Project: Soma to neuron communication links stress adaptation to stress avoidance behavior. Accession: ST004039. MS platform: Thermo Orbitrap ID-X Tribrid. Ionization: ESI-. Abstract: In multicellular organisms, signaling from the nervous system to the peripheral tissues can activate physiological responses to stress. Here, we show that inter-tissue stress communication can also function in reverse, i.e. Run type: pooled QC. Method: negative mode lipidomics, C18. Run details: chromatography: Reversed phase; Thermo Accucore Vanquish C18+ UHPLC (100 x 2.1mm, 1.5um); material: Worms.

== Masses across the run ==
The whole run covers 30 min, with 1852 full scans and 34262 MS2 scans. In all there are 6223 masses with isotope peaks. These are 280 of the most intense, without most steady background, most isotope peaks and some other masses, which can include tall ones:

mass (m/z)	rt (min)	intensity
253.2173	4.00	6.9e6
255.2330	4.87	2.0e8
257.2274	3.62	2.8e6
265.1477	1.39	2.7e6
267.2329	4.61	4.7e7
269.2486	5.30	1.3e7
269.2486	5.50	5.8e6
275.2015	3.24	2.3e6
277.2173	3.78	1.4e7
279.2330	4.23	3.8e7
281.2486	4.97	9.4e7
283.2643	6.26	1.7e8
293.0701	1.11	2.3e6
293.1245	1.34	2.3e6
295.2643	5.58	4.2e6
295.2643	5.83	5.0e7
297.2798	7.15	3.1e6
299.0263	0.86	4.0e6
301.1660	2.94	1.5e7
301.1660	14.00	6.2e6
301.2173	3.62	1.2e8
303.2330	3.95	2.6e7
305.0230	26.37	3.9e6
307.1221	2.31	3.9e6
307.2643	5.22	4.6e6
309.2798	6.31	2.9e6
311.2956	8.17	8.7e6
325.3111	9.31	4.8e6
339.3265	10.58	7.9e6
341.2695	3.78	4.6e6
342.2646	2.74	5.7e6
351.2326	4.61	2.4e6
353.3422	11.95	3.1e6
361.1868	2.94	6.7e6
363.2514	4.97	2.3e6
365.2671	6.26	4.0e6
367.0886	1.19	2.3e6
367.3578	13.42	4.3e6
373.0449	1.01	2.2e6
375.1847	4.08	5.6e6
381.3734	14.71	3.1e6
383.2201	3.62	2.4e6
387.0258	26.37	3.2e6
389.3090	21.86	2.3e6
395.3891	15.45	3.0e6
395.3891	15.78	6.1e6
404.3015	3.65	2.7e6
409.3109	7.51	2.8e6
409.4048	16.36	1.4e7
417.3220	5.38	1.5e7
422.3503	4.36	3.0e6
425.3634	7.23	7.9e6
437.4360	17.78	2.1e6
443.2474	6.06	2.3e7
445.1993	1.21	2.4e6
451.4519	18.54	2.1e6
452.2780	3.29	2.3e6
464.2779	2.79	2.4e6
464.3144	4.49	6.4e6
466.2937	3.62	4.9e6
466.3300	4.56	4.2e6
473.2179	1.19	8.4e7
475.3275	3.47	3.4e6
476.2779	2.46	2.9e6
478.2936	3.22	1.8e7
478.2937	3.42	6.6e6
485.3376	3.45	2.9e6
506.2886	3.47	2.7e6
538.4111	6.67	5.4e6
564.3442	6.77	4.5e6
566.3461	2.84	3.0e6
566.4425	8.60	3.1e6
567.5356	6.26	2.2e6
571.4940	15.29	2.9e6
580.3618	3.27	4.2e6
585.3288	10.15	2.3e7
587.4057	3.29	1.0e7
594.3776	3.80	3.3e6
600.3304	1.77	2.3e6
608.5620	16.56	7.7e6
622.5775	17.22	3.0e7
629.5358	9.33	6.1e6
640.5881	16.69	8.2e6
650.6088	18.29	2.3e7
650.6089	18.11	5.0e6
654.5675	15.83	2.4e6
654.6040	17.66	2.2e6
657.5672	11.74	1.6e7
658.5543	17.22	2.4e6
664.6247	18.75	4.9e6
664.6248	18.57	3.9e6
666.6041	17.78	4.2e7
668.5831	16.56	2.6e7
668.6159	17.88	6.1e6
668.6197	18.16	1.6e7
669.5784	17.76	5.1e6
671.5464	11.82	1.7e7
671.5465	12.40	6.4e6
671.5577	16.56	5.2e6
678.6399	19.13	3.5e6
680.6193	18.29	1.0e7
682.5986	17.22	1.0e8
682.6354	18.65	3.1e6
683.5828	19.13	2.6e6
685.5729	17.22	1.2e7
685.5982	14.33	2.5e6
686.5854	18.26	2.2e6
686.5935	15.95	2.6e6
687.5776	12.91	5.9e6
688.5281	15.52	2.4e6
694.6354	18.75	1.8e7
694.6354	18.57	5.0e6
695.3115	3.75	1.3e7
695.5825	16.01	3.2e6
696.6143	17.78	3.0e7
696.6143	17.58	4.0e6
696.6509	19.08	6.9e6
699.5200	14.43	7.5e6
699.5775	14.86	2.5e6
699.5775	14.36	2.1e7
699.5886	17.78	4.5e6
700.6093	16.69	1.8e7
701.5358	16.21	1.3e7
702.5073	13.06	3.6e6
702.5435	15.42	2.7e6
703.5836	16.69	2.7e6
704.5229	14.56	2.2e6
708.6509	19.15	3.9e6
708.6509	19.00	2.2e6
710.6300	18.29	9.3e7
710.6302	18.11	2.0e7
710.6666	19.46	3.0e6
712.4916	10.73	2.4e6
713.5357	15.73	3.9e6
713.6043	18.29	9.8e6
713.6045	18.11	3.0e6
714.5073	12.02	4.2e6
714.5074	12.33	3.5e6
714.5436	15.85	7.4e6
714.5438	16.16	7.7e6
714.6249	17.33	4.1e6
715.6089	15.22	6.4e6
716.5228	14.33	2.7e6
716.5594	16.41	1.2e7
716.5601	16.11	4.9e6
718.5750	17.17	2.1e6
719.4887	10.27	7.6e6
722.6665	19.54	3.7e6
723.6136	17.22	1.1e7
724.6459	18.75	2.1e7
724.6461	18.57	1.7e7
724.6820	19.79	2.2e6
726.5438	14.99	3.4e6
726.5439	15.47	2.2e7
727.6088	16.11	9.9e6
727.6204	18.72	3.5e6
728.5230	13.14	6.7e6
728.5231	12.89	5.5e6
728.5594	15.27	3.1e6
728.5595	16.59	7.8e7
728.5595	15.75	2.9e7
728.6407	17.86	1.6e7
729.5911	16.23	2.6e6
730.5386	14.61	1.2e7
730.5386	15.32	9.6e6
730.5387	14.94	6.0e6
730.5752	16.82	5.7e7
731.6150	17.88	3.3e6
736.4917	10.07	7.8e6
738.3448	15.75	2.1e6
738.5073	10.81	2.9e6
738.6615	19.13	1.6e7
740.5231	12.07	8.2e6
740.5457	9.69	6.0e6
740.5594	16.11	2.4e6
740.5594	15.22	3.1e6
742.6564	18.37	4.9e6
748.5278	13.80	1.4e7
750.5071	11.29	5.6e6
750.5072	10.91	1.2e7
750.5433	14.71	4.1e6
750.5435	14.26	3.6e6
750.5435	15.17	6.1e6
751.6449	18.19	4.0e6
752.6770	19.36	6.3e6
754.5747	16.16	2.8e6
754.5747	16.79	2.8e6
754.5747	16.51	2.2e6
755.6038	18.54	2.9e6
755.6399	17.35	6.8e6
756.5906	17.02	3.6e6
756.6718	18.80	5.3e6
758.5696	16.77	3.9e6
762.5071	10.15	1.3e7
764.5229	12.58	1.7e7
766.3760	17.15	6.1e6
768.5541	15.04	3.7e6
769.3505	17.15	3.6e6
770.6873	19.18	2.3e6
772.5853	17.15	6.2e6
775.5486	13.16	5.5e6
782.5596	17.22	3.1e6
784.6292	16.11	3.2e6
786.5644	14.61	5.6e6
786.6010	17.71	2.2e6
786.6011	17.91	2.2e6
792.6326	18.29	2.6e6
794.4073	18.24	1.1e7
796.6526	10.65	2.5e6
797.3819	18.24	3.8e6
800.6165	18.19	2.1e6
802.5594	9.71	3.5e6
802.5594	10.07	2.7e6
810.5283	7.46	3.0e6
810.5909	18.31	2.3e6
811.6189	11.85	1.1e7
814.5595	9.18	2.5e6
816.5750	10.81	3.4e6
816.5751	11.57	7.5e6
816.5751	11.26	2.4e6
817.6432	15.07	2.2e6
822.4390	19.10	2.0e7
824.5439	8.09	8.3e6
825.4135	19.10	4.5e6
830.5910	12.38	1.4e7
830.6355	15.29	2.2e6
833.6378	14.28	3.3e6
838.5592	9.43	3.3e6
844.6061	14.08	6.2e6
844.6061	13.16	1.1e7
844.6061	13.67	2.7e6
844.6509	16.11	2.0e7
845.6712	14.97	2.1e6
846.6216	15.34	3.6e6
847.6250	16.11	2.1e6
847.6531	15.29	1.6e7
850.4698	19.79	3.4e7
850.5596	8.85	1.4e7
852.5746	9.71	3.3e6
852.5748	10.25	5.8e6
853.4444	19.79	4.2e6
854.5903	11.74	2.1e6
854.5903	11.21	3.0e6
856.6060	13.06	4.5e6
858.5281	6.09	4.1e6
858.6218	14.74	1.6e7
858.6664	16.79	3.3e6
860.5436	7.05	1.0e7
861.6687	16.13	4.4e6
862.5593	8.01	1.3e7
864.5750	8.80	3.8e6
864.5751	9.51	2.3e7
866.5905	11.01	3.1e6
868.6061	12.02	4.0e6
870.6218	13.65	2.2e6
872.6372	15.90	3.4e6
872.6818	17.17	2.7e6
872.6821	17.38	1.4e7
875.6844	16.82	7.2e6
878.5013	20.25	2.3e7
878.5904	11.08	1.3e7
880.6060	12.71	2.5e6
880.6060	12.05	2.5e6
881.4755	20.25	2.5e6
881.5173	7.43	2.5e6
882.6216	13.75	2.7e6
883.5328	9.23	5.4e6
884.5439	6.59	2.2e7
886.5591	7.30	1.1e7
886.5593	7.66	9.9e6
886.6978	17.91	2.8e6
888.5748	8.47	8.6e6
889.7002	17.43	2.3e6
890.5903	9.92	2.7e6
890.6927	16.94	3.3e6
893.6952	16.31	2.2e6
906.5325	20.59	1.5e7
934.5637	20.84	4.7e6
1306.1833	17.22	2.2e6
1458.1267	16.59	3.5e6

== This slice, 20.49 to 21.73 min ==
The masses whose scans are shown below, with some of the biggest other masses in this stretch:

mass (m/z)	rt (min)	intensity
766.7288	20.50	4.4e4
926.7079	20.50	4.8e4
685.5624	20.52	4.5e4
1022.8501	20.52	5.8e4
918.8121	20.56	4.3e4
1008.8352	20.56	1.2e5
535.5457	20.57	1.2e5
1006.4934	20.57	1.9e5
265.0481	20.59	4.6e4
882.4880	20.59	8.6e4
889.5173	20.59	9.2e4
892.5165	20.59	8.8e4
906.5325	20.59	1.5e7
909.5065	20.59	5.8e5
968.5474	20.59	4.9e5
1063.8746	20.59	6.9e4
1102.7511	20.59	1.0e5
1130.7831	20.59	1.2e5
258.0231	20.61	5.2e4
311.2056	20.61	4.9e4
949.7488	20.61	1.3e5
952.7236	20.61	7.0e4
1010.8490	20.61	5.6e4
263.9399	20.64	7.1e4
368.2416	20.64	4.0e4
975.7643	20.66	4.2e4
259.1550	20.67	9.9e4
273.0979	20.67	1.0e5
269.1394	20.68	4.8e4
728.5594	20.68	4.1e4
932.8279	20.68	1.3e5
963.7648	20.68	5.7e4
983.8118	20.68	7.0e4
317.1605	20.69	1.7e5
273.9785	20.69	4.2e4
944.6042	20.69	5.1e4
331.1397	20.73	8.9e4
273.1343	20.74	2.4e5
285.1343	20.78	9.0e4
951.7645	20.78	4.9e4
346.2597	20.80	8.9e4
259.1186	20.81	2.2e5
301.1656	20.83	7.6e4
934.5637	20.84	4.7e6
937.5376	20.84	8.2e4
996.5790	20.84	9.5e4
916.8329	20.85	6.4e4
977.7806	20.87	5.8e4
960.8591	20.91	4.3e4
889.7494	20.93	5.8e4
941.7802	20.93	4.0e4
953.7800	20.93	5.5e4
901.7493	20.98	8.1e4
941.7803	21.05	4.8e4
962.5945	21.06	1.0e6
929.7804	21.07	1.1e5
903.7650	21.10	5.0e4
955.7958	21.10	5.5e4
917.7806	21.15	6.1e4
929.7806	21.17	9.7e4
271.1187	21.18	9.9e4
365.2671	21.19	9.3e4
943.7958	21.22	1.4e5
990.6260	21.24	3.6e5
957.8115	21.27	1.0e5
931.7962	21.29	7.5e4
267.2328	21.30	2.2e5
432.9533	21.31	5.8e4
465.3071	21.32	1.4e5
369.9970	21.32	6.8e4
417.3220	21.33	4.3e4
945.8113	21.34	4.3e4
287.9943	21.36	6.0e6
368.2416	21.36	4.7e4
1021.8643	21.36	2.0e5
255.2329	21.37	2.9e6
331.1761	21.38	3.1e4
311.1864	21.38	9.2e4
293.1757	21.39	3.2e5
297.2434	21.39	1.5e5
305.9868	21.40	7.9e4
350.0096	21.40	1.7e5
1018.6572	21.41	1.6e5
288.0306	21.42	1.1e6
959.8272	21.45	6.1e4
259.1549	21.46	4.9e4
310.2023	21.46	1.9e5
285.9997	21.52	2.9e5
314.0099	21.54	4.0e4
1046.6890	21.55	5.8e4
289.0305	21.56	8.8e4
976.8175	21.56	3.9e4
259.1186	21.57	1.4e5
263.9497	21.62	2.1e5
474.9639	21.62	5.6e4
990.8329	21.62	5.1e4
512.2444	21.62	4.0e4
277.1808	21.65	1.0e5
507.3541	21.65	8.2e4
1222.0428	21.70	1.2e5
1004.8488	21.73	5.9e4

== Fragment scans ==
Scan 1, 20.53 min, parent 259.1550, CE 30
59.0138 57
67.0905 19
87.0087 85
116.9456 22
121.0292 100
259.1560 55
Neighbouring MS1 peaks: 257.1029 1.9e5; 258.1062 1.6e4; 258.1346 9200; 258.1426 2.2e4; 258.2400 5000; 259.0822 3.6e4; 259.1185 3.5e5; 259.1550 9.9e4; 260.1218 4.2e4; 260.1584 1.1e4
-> Ion formula C13H23O5-; adduct and structure open.
Peak formulas, by exact mass: m/z 259.1560 precursor; m/z 121.0292 C7H5O2-; m/z 87.0087 C3H3O3- loss of C10H20O2; m/z 59.0138 C2H3O2-

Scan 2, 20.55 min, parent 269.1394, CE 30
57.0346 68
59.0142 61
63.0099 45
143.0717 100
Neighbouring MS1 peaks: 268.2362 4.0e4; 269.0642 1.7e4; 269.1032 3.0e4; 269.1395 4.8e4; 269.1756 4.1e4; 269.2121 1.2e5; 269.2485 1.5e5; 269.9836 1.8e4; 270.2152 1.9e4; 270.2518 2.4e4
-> Ion formula C14H21O5-; adduct and structure open.
Peak formulas, by exact mass: m/z 143.0717 C7H11O3- loss of C7H10O2; m/z 59.0142 C2H3O2-; m/z 57.0346 C3H5O-

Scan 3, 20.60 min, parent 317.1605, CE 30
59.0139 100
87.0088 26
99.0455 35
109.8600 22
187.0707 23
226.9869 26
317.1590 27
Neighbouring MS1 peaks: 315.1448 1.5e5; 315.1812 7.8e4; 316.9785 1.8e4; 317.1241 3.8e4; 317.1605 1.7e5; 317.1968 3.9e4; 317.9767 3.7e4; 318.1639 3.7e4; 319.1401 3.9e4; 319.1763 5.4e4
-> Ion formula C15H25O7-; adduct and structure open.
Peak formulas, by exact mass: m/z 317.1590 precursor; m/z 99.0455 C5H7O2-; m/z 87.0088 C3H3O3-; m/z 59.0139 C2H3O2-

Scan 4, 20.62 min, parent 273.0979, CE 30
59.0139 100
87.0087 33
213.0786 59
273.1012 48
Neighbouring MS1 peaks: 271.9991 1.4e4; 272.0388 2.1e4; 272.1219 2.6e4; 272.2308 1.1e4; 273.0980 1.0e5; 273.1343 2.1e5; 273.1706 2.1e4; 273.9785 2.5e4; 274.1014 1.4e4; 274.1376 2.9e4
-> Ion formula C12H17O7-; adduct and structure open.
Peak formulas, by exact mass: m/z 273.1012 precursor; m/z 87.0087 C3H3O3- loss of C9H14O4; m/z 59.0139 C2H3O2-

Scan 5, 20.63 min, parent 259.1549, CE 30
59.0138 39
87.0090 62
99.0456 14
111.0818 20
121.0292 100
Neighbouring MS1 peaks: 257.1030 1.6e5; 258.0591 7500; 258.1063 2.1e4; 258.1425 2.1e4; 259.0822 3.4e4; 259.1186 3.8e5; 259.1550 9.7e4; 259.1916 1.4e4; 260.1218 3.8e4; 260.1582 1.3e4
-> Ion formula C13H23O5-; adduct and structure open.
Peak formulas, by exact mass: m/z 121.0292 C7H5O2-; m/z 111.0818 C7H11O- loss of C6H12O4; m/z 99.0456 C5H7O2- loss of C8H16O3; m/z 87.0090 C3H3O3- loss of C10H20O2; m/z 59.0138 C2H3O2-

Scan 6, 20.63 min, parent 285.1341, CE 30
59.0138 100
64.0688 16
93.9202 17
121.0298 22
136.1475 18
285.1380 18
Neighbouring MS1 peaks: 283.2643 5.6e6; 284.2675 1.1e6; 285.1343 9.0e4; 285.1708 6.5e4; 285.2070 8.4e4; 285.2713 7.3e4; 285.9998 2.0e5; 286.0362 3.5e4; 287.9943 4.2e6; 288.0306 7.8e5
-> Ion formula C14H21O6-; adduct and structure open.
Peak formulas, by exact mass: m/z 121.0298 C7H5O2- loss of C7H16O4; m/z 59.0138 C2H3O2-

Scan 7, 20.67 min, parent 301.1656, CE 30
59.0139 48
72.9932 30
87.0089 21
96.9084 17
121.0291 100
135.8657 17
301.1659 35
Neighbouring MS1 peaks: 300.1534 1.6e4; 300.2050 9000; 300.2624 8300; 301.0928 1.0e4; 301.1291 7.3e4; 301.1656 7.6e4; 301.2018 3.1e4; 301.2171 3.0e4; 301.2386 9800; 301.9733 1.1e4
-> Ion formula C15H25O6-; adduct and structure open.
Peak formulas, by exact mass: m/z 301.1659 precursor; m/z 121.0291 C7H5O2-; m/z 87.0089 C3H3O3-; m/z 72.9932 C2HO3-; m/z 59.0139 C2H3O2-

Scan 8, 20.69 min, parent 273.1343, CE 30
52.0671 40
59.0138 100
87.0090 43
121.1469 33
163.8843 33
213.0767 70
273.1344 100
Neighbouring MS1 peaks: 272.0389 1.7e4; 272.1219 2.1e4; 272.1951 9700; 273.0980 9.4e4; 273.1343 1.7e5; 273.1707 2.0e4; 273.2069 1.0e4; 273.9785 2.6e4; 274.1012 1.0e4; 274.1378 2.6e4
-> Ion formula C13H21O6-; adduct and structure open.
Peak formulas, by exact mass: m/z 273.1344 precursor; m/z 213.0767 C10H13O5- loss of C3H8O; m/z 87.0090 C3H3O3- loss of C10H18O3; m/z 59.0138 C2H3O2-

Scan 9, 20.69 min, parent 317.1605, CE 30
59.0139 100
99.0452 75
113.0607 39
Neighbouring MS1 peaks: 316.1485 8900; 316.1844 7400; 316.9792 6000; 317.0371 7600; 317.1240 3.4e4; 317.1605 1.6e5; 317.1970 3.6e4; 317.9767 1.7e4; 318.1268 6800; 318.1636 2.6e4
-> Ion formula C15H25O7-; adduct and structure open.
Peak formulas, by exact mass: m/z 113.0607 C6H9O2-; m/z 99.0452 C5H7O2-; m/z 59.0139 C2H3O2-

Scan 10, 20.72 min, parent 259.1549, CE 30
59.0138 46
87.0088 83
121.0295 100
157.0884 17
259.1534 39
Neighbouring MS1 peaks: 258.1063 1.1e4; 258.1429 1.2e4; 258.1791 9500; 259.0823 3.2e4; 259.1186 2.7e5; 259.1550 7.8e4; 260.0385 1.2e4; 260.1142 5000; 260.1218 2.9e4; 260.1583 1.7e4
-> Ion formula C13H23O5-; adduct and structure open.
Peak formulas, by exact mass: m/z 259.1534 precursor; m/z 121.0295 C7H5O2-; m/z 87.0088 C3H3O3- loss of C10H20O2; m/z 59.0138 C2H3O2-

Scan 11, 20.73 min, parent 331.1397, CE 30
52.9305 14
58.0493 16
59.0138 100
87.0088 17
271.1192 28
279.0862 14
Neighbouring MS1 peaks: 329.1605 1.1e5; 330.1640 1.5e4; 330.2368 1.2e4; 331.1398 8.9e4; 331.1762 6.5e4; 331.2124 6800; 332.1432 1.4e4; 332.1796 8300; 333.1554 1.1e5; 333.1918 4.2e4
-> Ion formula C15H23O8-; adduct and structure open.
Peak formulas, by exact mass: m/z 271.1192 C13H19O6- loss of C2H4O2; m/z 87.0088 C3H3O3-; m/z 59.0138 C2H3O2-

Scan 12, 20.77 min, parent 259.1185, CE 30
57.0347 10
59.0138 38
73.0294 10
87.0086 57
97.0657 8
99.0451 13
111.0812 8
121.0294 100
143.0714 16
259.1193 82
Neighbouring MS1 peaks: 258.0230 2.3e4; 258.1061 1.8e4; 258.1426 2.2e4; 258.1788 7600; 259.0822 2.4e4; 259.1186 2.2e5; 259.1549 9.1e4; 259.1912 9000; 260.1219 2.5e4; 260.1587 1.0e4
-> Ion formula C12H19O6-; adduct and structure open.
Peak formulas, by exact mass: m/z 259.1193 precursor; m/z 143.0714 C7H11O3- loss of C5H8O3; m/z 121.0294 C7H5O2-; m/z 111.0812 C7H11O- loss of C5H8O5; m/z 99.0451 C5H7O2- loss of C7H12O4; m/z 97.0657 C6H9O- loss of C6H10O5; m/z 87.0086 C3H3O3- loss of C9H16O3; m/z 73.0294 C3H5O2- loss of C9H14O4; m/z 59.0138 C2H3O2-; m/z 57.0347 C3H5O-

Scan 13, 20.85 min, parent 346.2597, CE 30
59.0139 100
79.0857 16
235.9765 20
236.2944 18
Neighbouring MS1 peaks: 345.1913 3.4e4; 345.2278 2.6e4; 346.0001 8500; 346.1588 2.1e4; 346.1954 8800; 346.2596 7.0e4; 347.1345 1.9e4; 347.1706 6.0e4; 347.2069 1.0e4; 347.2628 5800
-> Ion formula C18H36NO5-; adduct and structure open.
Ranked candidates for C16H33NO3 [M+CH3COO]-: Lauryl diethanolamide, CCCCCCCCCCCC(=O)N(CCO)CCO 0.20; not listed 0.80
Peak formulas, by exact mass: m/z 59.0139 C2H3O2-

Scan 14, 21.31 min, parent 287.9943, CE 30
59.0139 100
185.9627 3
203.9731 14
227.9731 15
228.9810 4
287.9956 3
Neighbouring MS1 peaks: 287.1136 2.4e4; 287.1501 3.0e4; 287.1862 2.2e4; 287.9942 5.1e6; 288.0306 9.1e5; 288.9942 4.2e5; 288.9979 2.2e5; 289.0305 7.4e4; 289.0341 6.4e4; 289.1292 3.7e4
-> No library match. Candidate ion formulas, none certain: C8H8N3O5P2- 0.63; C6H11NO8PS- 0.14. If right, neutral C8H9N3O5P2, [M-H]-. Assuming C8H8N3O5P2-: peaks explained: 227.9731 C6H4N3O3P2-, 203.9731 C4H4N3O3P2-, 59.0139 C2H3O2-. Neutral losses: C2H4O2 to 227.9731.

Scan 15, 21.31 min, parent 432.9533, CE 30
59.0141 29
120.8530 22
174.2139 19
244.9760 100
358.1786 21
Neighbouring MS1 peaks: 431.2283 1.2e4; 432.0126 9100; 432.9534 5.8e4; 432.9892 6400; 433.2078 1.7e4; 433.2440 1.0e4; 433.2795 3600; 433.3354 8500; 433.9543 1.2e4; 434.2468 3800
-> Likely inorganic or metal-containing ion. A better scan would help confirm this.

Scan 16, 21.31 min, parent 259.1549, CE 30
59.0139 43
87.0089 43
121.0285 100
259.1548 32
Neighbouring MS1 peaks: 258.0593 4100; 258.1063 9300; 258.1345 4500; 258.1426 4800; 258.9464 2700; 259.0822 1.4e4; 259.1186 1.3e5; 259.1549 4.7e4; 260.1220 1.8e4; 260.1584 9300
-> Ion formula C13H23O5-; adduct and structure open. The spectrum may be mixed.

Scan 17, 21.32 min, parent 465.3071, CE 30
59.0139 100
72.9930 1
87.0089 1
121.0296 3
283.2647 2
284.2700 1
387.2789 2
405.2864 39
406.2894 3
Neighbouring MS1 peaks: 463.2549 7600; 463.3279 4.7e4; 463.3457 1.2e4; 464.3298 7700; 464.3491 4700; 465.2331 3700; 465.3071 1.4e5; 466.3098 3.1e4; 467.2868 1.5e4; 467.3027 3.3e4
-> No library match. Candidate ion formulas, none certain: C23H45O9- 0.64. Assuming C23H45O9-: fragments: 405.2864 C21H41O7-, 59.0139 C2H3O2-. Neutral losses: C2H4O2 to 405.2864.

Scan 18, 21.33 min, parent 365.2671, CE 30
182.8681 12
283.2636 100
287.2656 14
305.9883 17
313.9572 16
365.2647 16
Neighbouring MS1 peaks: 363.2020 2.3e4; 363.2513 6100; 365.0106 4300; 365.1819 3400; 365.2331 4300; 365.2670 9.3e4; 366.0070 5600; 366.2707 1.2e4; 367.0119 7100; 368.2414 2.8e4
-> Ion formula probably C20H38NaO4-. Another ion of the same compound would help confirm this.
Peak formulas, by exact mass: m/z 365.2647 precursor; m/z 283.2636 C18H35O2- loss of C2H3NaO2

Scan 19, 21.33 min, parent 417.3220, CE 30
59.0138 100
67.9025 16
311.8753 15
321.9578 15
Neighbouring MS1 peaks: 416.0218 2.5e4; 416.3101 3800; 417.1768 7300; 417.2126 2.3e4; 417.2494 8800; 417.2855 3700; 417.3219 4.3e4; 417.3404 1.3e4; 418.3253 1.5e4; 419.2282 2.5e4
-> Ion formula probably C23H45O6-. The spectrum may be mixed.
Peak formulas, by exact mass: m/z 59.0138 C2H3O2-

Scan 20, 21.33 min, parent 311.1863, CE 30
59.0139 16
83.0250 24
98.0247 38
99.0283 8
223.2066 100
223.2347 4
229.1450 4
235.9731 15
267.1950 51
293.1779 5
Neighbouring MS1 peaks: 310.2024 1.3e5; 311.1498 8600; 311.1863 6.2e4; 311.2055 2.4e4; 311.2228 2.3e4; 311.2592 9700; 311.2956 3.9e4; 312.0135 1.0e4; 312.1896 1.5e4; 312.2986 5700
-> C17H27O5-; most likely C17H28O5 as [M-H]-. No structure assigned. The spectrum may be mixed.

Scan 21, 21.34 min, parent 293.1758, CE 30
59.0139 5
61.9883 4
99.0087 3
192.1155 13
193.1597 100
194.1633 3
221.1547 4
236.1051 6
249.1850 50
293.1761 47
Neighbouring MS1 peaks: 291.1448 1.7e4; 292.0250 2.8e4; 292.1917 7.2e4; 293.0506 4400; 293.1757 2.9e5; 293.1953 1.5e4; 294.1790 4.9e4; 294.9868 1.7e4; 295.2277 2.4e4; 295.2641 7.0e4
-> C17H25O4-; most likely C17H26O4 as [M-H]-. No structure assigned.
Peak formulas, by exact mass: m/z 293.1761 precursor; m/z 221.1547 C14H21O2- loss of C3H4O2; m/z 193.1597 C13H21O- loss of C4H4O3; m/z 192.1155 C12H16O2-•; m/z 59.0139 C2H3O2-

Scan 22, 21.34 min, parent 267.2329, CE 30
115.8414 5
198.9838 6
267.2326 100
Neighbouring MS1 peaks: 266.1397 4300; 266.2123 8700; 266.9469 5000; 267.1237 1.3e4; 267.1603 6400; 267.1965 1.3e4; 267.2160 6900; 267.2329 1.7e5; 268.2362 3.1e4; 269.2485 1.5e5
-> Ion formula probably C17H31O2-. May be an in-source fragment.

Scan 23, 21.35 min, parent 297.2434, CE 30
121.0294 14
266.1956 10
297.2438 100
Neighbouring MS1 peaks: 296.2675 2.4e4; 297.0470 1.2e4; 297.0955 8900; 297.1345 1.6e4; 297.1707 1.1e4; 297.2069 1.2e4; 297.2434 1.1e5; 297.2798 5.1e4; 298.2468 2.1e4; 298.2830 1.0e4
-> Ion formula probably C18H33O3-. A better scan would help confirm this. The spectrum may be mixed.

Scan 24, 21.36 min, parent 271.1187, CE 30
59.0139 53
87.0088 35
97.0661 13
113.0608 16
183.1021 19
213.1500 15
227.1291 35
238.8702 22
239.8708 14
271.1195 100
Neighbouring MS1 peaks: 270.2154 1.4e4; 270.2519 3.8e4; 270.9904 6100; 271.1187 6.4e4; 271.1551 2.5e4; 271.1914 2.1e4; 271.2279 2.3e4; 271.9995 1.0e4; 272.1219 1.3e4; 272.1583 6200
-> Ion formula probably C13H19O6-. The spectrum may be mixed.
Peak formulas, by exact mass: m/z 271.1195 precursor; m/z 227.1291 C12H19O4- loss of CO2; m/z 183.1021 C10H15O3- loss of C3H4O3; m/z 113.0608 C6H9O2- loss of C7H10O4; m/z 97.0661 C6H9O- loss of C7H10O5; m/z 87.0088 C3H3O3- loss of C10H16O3; m/z 59.0139 C2H3O2-

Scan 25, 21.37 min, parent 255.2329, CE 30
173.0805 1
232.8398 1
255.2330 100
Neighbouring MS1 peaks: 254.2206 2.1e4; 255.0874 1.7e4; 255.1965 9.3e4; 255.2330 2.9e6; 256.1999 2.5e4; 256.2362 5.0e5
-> Ion formula probably C16H31O2-. May be an in-source fragment.

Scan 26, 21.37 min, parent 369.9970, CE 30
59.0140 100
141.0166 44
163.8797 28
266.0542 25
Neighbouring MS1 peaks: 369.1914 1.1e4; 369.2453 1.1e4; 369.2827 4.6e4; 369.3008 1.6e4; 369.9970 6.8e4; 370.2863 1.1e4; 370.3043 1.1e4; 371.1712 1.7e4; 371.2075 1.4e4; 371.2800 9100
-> [M-H]- of C13H7F6NO3S; a weak lead is Batabulin, COc1ccc(NS(=O)(=O)c2c(F)c(F)c(F)c(F)c2F)cc1F or something close to it. The spectrum may be mixed.
Ranked candidates for C13H7F6NO3S [M-H]-: Batabulin, COc1ccc(NS(=O)(=O)c2c(F)c(F)c(F)c(F)c2F)cc1F 0.32; not listed 0.68
Peak formulas, by exact mass: m/z 59.0140 C2H3O2-

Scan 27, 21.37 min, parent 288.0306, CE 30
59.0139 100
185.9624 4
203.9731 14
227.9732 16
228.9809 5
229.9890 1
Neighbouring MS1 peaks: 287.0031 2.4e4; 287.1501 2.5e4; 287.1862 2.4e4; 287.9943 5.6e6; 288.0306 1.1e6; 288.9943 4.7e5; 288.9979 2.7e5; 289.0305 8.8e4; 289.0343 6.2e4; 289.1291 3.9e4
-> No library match. Candidate ion formulas, none certain: C7H15NO7PS- 0.11. The spectrum may be mixed.

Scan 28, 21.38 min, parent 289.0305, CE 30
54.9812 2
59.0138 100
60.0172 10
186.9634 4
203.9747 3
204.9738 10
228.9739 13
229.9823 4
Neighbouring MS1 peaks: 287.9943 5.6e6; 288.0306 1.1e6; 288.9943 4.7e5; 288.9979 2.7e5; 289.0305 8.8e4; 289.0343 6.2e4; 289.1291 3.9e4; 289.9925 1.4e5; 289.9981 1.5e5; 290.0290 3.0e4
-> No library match. Formula: undetermined. The spectrum may be mixed.

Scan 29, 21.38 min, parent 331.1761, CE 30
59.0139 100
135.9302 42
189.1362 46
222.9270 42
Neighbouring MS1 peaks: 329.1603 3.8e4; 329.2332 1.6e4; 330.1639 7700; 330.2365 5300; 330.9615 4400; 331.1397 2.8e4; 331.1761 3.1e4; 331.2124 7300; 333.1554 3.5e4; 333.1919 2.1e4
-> Ion formula probably C16H27O7-. A better scan would help confirm this. The spectrum may be mixed.

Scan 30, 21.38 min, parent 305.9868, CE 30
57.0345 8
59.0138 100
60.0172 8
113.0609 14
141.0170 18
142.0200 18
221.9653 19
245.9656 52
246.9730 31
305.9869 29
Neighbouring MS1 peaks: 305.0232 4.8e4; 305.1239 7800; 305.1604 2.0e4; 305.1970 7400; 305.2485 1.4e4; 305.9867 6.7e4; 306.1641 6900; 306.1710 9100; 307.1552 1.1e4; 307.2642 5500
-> Likely inorganic or metal-containing ion. A better scan would help confirm this.

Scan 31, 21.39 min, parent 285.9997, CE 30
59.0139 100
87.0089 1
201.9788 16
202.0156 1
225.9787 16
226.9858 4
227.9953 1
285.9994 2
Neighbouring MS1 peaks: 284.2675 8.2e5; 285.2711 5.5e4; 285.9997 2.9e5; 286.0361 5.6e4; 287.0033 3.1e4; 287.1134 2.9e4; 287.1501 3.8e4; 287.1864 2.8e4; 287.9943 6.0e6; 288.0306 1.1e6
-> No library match. Candidate ion formulas, none certain: C7H10Cl2N3O5- 0.29; C6H10ClN3O6P- 0.26; C5H10N3O7P2- 0.15. Neutral losses: C2H4O2 to 225.9787.

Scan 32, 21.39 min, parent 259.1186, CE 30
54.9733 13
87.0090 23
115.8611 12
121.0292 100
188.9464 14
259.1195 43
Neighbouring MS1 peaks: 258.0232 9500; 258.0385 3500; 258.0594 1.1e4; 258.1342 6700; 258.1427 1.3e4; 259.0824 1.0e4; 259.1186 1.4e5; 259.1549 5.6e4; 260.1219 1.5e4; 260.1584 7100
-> Ion formula probably C12H19O6-.
Peak formulas, by exact mass: m/z 259.1195 precursor; m/z 121.0292 C7H5O2-; m/z 87.0090 C3H3O3- loss of C9H16O3

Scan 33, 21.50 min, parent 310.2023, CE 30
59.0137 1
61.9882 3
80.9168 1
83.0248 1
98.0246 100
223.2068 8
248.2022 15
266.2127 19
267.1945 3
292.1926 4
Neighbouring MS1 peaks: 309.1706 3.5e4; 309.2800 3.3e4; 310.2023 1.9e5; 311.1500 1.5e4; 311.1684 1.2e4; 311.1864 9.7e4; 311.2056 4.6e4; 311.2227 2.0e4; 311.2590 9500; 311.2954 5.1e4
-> C17H28NO4-; most likely C17H29NO4 as [M-H]-. No structure assigned.
Peak formulas, by exact mass: m/z 292.1926 C17H26NO3- loss of H2O; m/z 266.2127 C16H28NO2- loss of CO2; m/z 248.2022 C16H26NO- loss of CH2O3; m/z 223.2068 C15H27O- loss of C2HNO3; m/z 98.0246 C4H4NO2-

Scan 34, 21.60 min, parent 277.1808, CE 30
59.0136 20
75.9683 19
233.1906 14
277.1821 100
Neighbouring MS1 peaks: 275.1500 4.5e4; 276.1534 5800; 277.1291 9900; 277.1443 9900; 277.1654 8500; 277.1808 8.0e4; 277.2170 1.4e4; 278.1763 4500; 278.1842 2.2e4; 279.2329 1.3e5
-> Ion formula C17H25O3-; adduct and structure open.
Peak formulas, by exact mass: m/z 277.1821 precursor; m/z 233.1906 C16H25O- loss of CO2; m/z 59.0136 C2H3O2-

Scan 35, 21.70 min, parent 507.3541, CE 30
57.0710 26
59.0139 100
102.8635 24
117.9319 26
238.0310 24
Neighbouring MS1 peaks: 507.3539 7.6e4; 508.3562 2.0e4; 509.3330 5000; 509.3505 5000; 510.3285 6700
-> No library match. Candidate ion formulas, none certain: C27H55O4S2- 0.09.

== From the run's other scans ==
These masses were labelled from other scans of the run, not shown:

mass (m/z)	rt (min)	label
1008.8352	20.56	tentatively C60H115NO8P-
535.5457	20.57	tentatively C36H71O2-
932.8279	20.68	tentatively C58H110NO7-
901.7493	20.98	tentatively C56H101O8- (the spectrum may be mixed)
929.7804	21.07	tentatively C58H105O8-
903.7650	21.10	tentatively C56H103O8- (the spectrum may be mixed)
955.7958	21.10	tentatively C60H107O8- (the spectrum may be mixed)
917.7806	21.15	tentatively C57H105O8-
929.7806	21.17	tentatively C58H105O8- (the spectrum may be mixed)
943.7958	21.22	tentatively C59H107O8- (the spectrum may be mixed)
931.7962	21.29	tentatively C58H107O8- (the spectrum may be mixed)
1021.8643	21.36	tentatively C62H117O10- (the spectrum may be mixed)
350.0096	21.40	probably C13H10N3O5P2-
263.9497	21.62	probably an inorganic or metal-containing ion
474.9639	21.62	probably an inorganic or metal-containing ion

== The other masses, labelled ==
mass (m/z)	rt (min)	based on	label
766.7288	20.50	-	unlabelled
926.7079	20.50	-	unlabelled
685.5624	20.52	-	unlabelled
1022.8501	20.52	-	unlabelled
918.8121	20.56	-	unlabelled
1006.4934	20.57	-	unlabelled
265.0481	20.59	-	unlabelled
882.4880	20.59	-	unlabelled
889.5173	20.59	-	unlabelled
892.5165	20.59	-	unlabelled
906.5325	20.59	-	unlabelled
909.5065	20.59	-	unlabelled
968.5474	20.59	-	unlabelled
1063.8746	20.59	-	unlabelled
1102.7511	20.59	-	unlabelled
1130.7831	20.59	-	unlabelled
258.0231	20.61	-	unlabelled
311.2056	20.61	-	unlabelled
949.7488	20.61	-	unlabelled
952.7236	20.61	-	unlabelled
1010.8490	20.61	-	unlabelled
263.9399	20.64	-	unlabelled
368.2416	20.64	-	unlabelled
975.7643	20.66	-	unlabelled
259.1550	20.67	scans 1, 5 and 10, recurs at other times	C13H23O5- (perhaps background, or a peak's tail)
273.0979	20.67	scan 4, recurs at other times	C12H17O7- (perhaps background, or a peak's tail)
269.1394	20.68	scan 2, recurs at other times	C14H21O5- (perhaps background, or a peak's tail)
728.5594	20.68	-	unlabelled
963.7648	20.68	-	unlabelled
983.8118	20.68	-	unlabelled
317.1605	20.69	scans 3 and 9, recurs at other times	C15H25O7- (perhaps background, or a peak's tail)
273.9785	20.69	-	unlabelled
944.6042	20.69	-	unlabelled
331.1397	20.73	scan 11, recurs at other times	C15H23O8- (perhaps background, or a peak's tail)
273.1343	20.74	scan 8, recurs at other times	C13H21O6- (perhaps background, or a peak's tail)
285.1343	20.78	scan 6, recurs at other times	C14H21O6- (perhaps background, or a peak's tail)
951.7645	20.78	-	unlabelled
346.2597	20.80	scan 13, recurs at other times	C18H36NO5- (perhaps background, or a peak's tail)
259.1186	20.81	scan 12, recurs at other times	C12H19O6- (perhaps background, or a peak's tail)
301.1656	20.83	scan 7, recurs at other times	C15H25O6- (perhaps background, or a peak's tail)
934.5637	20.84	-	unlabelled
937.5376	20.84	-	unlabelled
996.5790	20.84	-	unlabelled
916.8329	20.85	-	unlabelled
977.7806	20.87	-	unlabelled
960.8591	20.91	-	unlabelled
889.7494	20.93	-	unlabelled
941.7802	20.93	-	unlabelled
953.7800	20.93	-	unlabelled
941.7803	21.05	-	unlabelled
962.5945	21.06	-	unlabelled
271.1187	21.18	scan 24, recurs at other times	tentatively C13H19O6- (the spectrum may be mixed) (perhaps background, or a peak's tail)
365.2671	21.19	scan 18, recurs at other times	tentatively C20H38NaO4- (perhaps background, or a peak's tail)
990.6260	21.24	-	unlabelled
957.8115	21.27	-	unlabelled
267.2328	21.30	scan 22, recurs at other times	tentatively C17H31O2- (perhaps background, or a peak's tail)
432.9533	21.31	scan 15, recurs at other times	probably an inorganic or metal-containing ion (perhaps background, or a peak's tail)
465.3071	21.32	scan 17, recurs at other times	unlabelled (perhaps background, or a peak's tail)
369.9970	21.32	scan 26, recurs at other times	tentatively Batabulin or an isomer, C13H7F6NO3S [M-H]- (the spectrum may be mixed) (perhaps background, or a peak's tail)
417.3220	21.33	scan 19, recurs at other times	tentatively C23H45O6- (the spectrum may be mixed) (perhaps background, or a peak's tail)
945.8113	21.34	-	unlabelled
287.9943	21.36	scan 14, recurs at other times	unlabelled (perhaps background, or a peak's tail)
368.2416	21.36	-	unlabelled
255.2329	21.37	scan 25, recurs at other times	tentatively C16H31O2- (perhaps background, or a peak's tail)
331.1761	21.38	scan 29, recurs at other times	tentatively C16H27O7- (the spectrum may be mixed) (perhaps background, or a peak's tail)
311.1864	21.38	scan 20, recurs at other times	probably C17H28O5 [M-H]- (the spectrum may be mixed) (perhaps background, or a peak's tail)
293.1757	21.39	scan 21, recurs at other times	probably C17H26O4 [M-H]- (perhaps background, or a peak's tail)
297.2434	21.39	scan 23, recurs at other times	tentatively C18H33O3- (the spectrum may be mixed) (perhaps background, or a peak's tail)
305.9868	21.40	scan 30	probably an inorganic or metal-containing ion
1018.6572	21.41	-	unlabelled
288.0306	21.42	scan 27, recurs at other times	unlabelled (perhaps background, or a peak's tail)
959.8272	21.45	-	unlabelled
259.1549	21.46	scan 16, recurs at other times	probably C13H23O5- (the spectrum may be mixed) (perhaps background, or a peak's tail)
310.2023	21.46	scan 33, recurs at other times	probably C17H29NO4 [M-H]- (perhaps background, or a peak's tail)
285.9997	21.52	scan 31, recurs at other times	unlabelled (perhaps background, or a peak's tail)
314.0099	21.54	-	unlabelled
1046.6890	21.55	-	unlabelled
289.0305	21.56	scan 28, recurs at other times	unlabelled (perhaps background, or a peak's tail)
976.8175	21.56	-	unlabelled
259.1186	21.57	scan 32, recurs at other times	tentatively C12H19O6- (perhaps background, or a peak's tail)
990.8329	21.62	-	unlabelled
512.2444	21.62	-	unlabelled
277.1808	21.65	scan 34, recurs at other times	C17H25O3- (perhaps background, or a peak's tail)
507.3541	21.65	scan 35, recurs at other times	unlabelled (perhaps background, or a peak's tail)
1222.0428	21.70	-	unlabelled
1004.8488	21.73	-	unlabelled